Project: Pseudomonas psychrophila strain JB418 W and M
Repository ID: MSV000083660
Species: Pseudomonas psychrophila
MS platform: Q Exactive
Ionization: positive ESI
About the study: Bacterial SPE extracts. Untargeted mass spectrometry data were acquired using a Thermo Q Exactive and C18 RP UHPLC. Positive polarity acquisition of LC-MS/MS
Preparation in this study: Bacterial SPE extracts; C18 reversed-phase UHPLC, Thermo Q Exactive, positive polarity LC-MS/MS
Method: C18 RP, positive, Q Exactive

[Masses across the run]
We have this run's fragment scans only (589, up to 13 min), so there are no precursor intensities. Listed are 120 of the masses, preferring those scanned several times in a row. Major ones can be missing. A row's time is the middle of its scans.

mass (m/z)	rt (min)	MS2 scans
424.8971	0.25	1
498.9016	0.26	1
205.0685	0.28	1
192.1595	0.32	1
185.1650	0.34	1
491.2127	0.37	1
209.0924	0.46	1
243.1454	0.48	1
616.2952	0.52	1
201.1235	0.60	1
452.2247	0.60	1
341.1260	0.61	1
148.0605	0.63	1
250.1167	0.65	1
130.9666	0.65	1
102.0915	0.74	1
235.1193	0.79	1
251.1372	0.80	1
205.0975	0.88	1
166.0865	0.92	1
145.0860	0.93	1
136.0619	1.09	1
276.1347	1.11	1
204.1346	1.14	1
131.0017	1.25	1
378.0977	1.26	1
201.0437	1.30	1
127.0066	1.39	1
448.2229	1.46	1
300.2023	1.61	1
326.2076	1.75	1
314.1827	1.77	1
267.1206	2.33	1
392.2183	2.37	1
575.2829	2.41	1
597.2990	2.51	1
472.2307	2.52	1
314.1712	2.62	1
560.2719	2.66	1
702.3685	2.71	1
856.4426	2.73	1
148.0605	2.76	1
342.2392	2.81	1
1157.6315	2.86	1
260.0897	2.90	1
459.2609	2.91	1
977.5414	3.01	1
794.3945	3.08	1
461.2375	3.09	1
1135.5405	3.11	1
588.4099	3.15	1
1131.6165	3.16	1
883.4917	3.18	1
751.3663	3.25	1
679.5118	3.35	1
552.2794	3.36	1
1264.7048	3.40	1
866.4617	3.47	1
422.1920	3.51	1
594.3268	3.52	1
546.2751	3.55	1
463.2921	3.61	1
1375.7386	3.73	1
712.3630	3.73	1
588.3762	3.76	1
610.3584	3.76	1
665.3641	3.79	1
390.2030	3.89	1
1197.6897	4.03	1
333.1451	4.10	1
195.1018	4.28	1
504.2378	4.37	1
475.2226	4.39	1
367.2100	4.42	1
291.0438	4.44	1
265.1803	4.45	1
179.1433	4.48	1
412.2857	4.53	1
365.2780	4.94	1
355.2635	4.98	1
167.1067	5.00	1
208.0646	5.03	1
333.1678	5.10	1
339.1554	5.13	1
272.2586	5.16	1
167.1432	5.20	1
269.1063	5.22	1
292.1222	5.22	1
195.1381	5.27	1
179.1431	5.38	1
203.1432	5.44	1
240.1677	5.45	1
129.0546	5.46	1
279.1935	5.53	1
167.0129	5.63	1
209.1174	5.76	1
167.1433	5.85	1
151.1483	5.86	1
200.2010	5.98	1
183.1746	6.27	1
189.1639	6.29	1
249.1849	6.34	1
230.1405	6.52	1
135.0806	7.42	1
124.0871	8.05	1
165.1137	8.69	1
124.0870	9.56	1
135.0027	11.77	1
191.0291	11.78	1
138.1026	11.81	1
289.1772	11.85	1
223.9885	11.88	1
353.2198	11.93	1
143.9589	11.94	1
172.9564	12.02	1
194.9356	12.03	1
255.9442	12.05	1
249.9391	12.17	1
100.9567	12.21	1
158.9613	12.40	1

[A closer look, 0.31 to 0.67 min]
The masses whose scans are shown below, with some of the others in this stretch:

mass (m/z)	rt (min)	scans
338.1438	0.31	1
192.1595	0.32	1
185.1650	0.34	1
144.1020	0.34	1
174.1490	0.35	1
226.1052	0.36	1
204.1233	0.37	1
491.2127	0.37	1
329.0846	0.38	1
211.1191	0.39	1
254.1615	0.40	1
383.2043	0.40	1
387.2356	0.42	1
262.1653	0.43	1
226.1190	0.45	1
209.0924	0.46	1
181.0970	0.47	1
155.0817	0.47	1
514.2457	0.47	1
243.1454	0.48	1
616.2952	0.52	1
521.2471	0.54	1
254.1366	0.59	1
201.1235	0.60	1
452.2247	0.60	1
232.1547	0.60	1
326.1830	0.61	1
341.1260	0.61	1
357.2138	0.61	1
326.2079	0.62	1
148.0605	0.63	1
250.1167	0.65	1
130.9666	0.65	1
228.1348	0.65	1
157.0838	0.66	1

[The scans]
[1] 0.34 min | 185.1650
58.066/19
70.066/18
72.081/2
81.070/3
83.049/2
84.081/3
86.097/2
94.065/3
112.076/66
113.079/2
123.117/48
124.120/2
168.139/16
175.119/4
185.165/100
Ion formula C10H21N2O+; adduct and structure open. (p = 1.00).
Peak assignments: 58.066 C3H8N+ | 70.066 C4H8N+ | 84.081 C5H10N+ | 94.065 C6H8N+ | 112.076 C6H10NO+ | 123.117 C9H15+ | 168.139 C10H18NO+ | 185.165 precursor

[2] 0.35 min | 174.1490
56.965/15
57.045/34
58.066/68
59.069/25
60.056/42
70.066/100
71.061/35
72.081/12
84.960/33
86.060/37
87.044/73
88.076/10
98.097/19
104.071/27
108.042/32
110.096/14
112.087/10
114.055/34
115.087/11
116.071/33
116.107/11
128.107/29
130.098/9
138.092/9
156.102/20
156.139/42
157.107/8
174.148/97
Ion formula probably C9H20NO2+. (p = 0.70).
Peak assignments: 58.066 C3H8N+ | 70.066 C4H8N+ | 72.081 C4H10N+ | 86.060 C4H8NO+ | 87.044 C4H7O2+ | 88.076 C4H10NO+ | 98.097 C6H12N+ | 104.071 C4H10NO2+ | 110.096 C7H12N+ | 116.071 C5H10NO2+ | 116.107 C6H14NO+ | 128.107 C7H14NO+ | 156.139 C9H18NO+ | 174.148 precursor

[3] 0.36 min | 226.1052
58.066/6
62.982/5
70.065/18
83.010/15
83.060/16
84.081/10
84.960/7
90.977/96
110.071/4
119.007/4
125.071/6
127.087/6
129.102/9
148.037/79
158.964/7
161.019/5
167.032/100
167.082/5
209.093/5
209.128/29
[M+Na]+ of C9H17NO4, probably Acetylcarnitine, CC(=O)OC(CC(=O)O)C[N+](C)(C)C. (p = 0.80).
Candidates for C9H18NO4 [M+Na]+, with the chance of each: Acetylcarnitine, CC(=O)OC(CC(=O)O)C[N+](C)(C)C 0.80 | not listed 0.20
Peak assignments: 58.066 C3H8N+ dimethyliminium | 70.065 C4H8N+ | 83.010 C2H4NaO2+ | 84.081 C5H10N+ | 167.032 C6H8NaO4+

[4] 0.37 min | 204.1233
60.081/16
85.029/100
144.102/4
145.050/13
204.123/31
Elutes with scan 3, and the two masses fit one molecule, C9H17NO4, as [M+Na]+ there and [M+H]+ here. The ion is then C9H18NO4+.
Peak assignments: 60.081 C3H10N+ | 85.029 C4H5O2+ | 145.050 C6H9O4+ | 204.123 precursor

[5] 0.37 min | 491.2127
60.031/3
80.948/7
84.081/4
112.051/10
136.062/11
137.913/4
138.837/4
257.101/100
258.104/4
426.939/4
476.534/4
By mass alone: 136.062 C5H6N5+, 112.051 C4H6N3O+.

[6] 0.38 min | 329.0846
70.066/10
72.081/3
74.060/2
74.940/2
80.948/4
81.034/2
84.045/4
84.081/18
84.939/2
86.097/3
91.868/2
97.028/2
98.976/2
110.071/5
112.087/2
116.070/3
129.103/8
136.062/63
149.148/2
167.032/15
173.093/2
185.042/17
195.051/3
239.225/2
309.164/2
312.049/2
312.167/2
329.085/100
Neutral losses: C6H10O5 to 167.032. By mass alone: 136.062 C5H6N5+, 116.070 C5H10NO2+, 110.071 C5H8N3+, 84.081 C5H10N+, 84.045 C4H6NO+, 70.066 C4H8N+. Tentative formulas, best first: C10H13N6O7+ 0.13.

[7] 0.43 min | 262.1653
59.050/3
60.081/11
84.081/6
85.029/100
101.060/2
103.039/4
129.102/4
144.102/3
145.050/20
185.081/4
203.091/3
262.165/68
CAR 5:0;O, C12H23NO5, [M+H]+; acylcarnitine by its class-specific fragments.
Peak assignments: 60.081 C3H10N+ | 84.081 C5H10N+ | 85.029 C4H5O2+ | 103.039 C4H7O3+ | 145.050 C6H9O4+ | 262.165 precursor

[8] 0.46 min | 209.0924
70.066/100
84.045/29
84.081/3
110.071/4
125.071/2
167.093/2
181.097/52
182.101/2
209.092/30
Ion formula C10H13N2O3+; adduct and structure open. (p = 1.00). Class: Carboxylic acids and derivatives.
Peak assignments: 70.066 C4H8N+ | 84.045 C4H6NO+ | 181.097 C9H13N2O2+ | 209.092 precursor

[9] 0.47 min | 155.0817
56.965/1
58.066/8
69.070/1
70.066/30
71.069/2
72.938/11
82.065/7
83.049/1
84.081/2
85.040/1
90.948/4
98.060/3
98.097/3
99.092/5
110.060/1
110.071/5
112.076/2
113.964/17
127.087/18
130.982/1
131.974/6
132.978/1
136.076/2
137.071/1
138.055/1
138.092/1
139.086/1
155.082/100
Likely Cyclo-prolylglycine, O=C1NCC(=O)N2CCCC12 or a close isomer (C7H10N2O2, [M+H]+). (p = 0.79). Class: Carboxylic acids and derivatives.
Candidates for C7H10N2O2 [M+H]+, with the chance of each: Cyclo-prolylglycine, O=C1NCC(=O)N2CCCC12 0.43 | not listed 0.57
Peak assignments: 58.066 C3H8N+ | 70.066 C4H8N+ | 82.065 C5H8N+ | 84.081 C5H10N+ | 98.060 C5H8NO+ | 99.092 C5H11N2+ | 110.060 C6H8NO+ | 127.087 C6H11N2O+ | 155.082 precursor

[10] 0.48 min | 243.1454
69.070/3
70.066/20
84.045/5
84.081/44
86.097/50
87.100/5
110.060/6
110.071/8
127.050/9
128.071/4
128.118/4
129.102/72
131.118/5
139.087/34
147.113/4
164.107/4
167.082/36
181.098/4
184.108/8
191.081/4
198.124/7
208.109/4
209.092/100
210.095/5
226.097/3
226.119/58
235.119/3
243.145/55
Ion formula C10H19N4O3+; adduct and structure open. (p = 0.99). Class: Carboxylic acids and derivatives.
Candidates for C10H18N4O3 [M+H]+, with the chance of each: 2-amino-N-(2-oxoazepan-3-yl)butanediamide, NC(=O)CC(N)C(=O)NC1CCCCNC1=O 0.29 | 2-[5-(4-aminobutyl)-3,6-dioxopiperazin-2-yl]acetamide, NCCCCC1NC(=O)C(CC(N)=O)NC1=O (in silico) 0.03 | not listed 0.68
Peak assignments: 70.066 C4H8N+ | 84.045 C4H6NO+ | 84.081 C5H10N+ | 86.097 C5H12N+ | 110.060 C6H8NO+ | 110.071 C5H8N3+ | 127.050 C5H7N2O2+ | 128.118 C6H14N3+ | 129.102 C6H13N2O+ | 131.118 C6H15N2O+ | 139.087 C7H11N2O+ | 147.113 C6H15N2O2+ | 167.082 C8H11N2O2+ | 184.108 C8H14N3O2+ | 198.124 C9H16N3O2+ | 226.119 C10H16N3O3+ | 243.145 precursor

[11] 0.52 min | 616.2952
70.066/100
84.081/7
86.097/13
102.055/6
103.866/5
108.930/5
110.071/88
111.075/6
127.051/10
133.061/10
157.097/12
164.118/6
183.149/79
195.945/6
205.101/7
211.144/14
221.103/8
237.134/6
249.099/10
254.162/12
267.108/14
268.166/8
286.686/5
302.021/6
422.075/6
Ion formula probably C25H43N8O8S+. What was isolated is the M+1 isotope of that ion. (p = 0.65)

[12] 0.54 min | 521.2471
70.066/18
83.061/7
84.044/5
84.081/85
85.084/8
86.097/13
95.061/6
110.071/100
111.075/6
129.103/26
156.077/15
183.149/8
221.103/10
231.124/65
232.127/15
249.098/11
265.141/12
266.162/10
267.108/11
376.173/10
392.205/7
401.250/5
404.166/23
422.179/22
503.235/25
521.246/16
C22H33N8O7+; most likely C22H32N8O7 as [M+H]+. No structure assigned. (p = 0.71).
Peak assignments: 70.066 C4H8N+ | 83.061 C4H7N2+ | 84.044 C4H6NO+ | 84.081 C5H10N+ | 86.097 C5H12N+ | 95.061 C5H7N2+ | 110.071 C5H8N3+ | 129.103 C6H13N2O+ | 156.077 C6H10N3O2+ | 183.149 C10H19N2O+ | 231.124 C12H15N4O+ | 249.098 C11H13N4O3+ | 265.141 C11H17N6O2+ | 266.162 C12H20N5O2+ | 376.173 C16H22N7O4+ | 392.205 C17H26N7O4+ | 422.179 C17H24N7O6+ | 503.235 C22H31N8O6+ | 521.246 precursor

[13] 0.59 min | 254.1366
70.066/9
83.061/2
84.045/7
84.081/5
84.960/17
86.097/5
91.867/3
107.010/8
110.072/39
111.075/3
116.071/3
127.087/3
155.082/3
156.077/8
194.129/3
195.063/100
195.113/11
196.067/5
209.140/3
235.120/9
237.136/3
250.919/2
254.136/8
Tentatively the lipid CAR 4:0 (C11H21NO4, [M+Na]+). (p = 0.55).
Peak assignments: 70.066 C4H8N+ | 84.045 C4H6NO+ | 84.081 C5H10N+ | 86.097 C5H12N+ | 107.010 C4H4NaO2+ | 195.063 C8H12NaO4+ | 254.136 precursor

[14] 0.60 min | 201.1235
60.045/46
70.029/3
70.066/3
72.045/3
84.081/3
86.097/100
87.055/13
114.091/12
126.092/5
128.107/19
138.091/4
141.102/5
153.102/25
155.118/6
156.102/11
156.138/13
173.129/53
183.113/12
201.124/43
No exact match. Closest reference: Ser-Ile, CCC(C)C(NC(=O)C(N)CO)C(=O)O ([M+H]+ 219.1339), shifted by -18.0106 (-H2O). 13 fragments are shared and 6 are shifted. That gives C9H17N2O3+. Treat the relationship as a lead only.
Peak assignments: 60.045 C2H6NO+ | 70.029 C3H4NO+ | 70.066 C4H8N+ | 84.081 C5H10N+ | 86.097 C5H12N+ | 87.055 C3H7N2O+ | 114.091 C6H12NO+ | 126.092 C7H12NO+ | 128.107 C7H14NO+ | 155.118 C8H15N2O+ | 173.129 C8H17N2O2+ | 183.113 C9H15N2O2+ | 201.124 precursor

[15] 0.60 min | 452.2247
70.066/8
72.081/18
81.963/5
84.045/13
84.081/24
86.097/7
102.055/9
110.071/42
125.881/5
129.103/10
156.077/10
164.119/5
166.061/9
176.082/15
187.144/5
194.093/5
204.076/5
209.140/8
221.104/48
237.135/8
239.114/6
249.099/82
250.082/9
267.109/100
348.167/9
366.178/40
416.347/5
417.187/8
Ion formula probably C19H30N7O6+. (p = 0.55).
Candidates for C19H29N7O6 [M+H]+, with the chance of each: C=C(NC(=O)C(NC(=O)C(Cc1cnc[nH]1)NC(=O)C(N)CCC(=O)O)C(C)C)C(N)=O (in silico) 0.17 | not listed 0.83
Peak assignments: 70.066 C4H8N+ | 72.081 C4H10N+ | 84.045 C4H6NO+ | 84.081 C5H10N+ | 86.097 C5H12N+ | 102.055 C4H8NO2+ | 110.071 C5H8N3+ | 129.103 C6H13N2O+ | 156.077 C6H10N3O2+ | 164.119 C9H14N3+ | 166.061 C7H8N3O2+ | 176.082 C9H10N3O+ | 187.144 C9H19N2O2+ | 194.093 C9H12N3O2+ | 204.076 C10H10N3O2+ | 209.140 C10H17N4O+ | 221.104 C10H13N4O2+ | 237.135 C11H17N4O2+ | 239.114 C10H15N4O3+ | 249.099 C11H13N4O3+ | 250.082 C11H12N3O4+ | 267.109 C11H15N4O4+ | 348.167 C16H22N5O4+ | 366.178 C16H24N5O5+ | 417.187 C19H25N6O5+

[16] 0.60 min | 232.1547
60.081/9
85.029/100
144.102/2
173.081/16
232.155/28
Appears at about the same time as scan 13, and together they fit one molecule, C11H21NO4, as [M+Na]+ there and [M+H]+ here. acylcarnitine; CAR 4:0; C11H21NO4; [M+H]+. Branching and the place of the chain on the backbone are not determined.
Peak assignments: 60.081 C3H10N+ | 85.029 C4H5O2+ | 173.081 C8H13O4+ | 232.155 precursor

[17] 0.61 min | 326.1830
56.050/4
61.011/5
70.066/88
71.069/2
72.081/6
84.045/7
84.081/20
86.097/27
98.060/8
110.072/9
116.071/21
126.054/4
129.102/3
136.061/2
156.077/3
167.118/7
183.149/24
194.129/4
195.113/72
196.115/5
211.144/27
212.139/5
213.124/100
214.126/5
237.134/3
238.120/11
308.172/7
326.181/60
Ion formula probably C14H24N5O4+. (p = 0.81).
Peak assignments: 56.050 C3H6N+ | 70.066 C4H8N+ | 72.081 C4H10N+ | 84.045 C4H6NO+ | 84.081 C5H10N+ | 86.097 C5H12N+ | 98.060 C5H8NO+ | 110.072 C5H8N3+ | 116.071 C5H10NO2+ | 126.054 C6H8NO2+ | 167.118 C9H15N2O+ | 183.149 C10H19N2O+ | 195.113 C10H15N2O2+ | 211.144 C11H19N2O2+ | 212.139 C10H18N3O2+ | 213.124 C10H17N2O3+ | 238.120 C11H16N3O3+ | 308.172 C14H22N5O3+ | 326.181 precursor

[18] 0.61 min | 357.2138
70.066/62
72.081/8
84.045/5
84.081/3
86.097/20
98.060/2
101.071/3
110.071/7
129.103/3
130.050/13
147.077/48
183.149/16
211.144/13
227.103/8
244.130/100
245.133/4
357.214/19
[M+H]+ of C16H28N4O5; a weak lead is Ile-Pro-Gln, CCC(C)C(N)C(=O)N1CCCC1C(=O)NC(CCC(N)=O)C(=O)O or something close to it. (p = 0.53).
Candidates for C16H28N4O5 [M+H]+, with the chance of each: Ile-Pro-Gln, CCC(C)C(N)C(=O)N1CCCC1C(=O)NC(CCC(N)=O)C(=O)O 0.38 | Leu-Pro-Gln, CC(C)CC(N)C(=O)N1CCCC1C(=O)NC(CCC(N)=O)C(=O)O 0.20 | not listed 0.42
Peak assignments: 70.066 C4H8N+ | 72.081 C4H10N+ | 84.045 C4H6NO+ | 86.097 C5H12N+ | 110.071 C5H8N3+ | 130.050 C5H8NO3+ | 147.077 C5H11N2O3+ | 183.149 C10H19N2O+ | 211.144 C11H19N2O2+ | 227.103 C10H15N2O4+ | 244.130 C10H18N3O4+ | 357.214 precursor

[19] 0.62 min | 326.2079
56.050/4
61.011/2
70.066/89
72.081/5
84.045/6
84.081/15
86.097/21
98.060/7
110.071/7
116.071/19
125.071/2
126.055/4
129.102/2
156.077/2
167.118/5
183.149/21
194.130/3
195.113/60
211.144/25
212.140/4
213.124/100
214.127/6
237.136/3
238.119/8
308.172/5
[M+H]+ of C16H27N3O4; a weak lead is Ile-Pro-Pro, CCC(C)C(N)C(=O)N1CCCC1C(=O)N1CCCC1C(=O)O or something close to it. (p = 0.54). Class: Polypeptides.
Peak assignments: 70.066 C4H8N+ | 72.081 C4H10N+ | 84.045 C4H6NO+ | 84.081 C5H10N+ | 86.097 C5H12N+ | 98.060 C5H8NO+ | 110.071 C5H8N3+ | 116.071 C5H10NO2+ | 126.055 C6H8NO2+ | 167.118 C9H15N2O+ | 183.149 C10H19N2O+ | 195.113 C10H15N2O2+ | 211.144 C11H19N2O2+ | 213.124 C10H17N2O3+ | 238.119 C11H16N3O3+

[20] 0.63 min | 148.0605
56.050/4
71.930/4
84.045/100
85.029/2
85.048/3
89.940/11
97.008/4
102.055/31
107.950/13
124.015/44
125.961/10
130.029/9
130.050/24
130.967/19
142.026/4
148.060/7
[M+H]+ of C5H9NO4; a weak lead is glutamic acid, NC(CCC(=O)O)C(=O)O or something close to it. (p = 0.62). Class: Carboxylic acids and derivatives.
Candidates for C5H9NO4 [M+H]+, with the chance of each: glutamic acid, NC(CCC(=O)O)C(=O)O 0.38 | 4-amino-4-formyloxybutanoic acid, NC(CCC(=O)O)OC=O 0.04 | not listed 0.58
Peak assignments: 84.045 C4H6NO+ | 102.055 C4H8NO2+ | 130.050 C5H8NO3+ | 148.060 precursor

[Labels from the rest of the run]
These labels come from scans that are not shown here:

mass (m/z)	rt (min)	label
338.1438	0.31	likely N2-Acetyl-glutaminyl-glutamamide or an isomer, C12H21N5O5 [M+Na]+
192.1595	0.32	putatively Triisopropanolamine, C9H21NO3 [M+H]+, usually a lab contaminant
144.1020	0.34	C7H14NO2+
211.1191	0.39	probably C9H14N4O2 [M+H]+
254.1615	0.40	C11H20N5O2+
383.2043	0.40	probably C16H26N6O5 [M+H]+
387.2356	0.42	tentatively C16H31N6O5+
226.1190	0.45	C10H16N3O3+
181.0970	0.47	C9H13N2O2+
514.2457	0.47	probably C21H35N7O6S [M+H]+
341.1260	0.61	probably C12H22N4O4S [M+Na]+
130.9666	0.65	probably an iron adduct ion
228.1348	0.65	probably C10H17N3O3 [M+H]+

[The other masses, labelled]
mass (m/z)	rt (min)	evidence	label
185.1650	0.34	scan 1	C10H21N2O+
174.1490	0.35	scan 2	tentatively C9H20NO2+
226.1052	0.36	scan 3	likely Acetylcarnitine, C9H17NO4 [M+Na]+
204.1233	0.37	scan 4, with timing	probably [M+H]+ of the molecule that gives 226.1052 (likely Acetylcarnitine)
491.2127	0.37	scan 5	unlabelled
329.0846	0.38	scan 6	unlabelled
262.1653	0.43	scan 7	CAR 5:0;O, C12H23NO5 [M+H]+
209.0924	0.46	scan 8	C10H13N2O3+
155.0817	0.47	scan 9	likely Cyclo-prolylglycine or an isomer, C7H10N2O2 [M+H]+
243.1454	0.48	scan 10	C10H19N4O3+
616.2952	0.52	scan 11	perhaps an isotope peak of C25H43N8O8S+
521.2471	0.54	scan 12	probably C22H32N8O7 [M+H]+
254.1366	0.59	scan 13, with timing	probably [M+Na]+ of the molecule that gives 232.1547 (CAR 4:0)
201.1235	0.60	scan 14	C9H17N2O3+
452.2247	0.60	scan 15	tentatively C19H30N7O6+
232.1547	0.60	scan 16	CAR 4:0, C11H21NO4 [M+H]+
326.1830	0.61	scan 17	tentatively C14H24N5O4+
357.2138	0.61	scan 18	tentatively Ile-Pro-Gln or an isomer, C16H28N4O5 [M+H]+
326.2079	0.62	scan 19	tentatively Ile-Pro-Pro or an isomer, C16H27N3O4 [M+H]+
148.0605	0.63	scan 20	tentatively glutamic acid or an isomer, C5H9NO4 [M+H]+
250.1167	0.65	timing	probably [M+Na]+ of the molecule that gives 228.1348 (C10H17N3O3)
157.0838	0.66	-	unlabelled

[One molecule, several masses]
- At 0.36 min, 2 masses probably come from one molecule, likely Acetylcarnitine (C9H17NO4): 226.1052 [M+Na]+ and 204.1233 [M+H]+.
- At 0.60 min, 2 masses probably come from one molecule, CAR 4:0 (C11H21NO4): 232.1547 [M+H]+ and 254.1366 [M+Na]+.
- At 0.65 min, 2 masses probably come from one molecule, C10H17N3O3: 228.1348 [M+H]+ and 250.1167 [M+Na]+.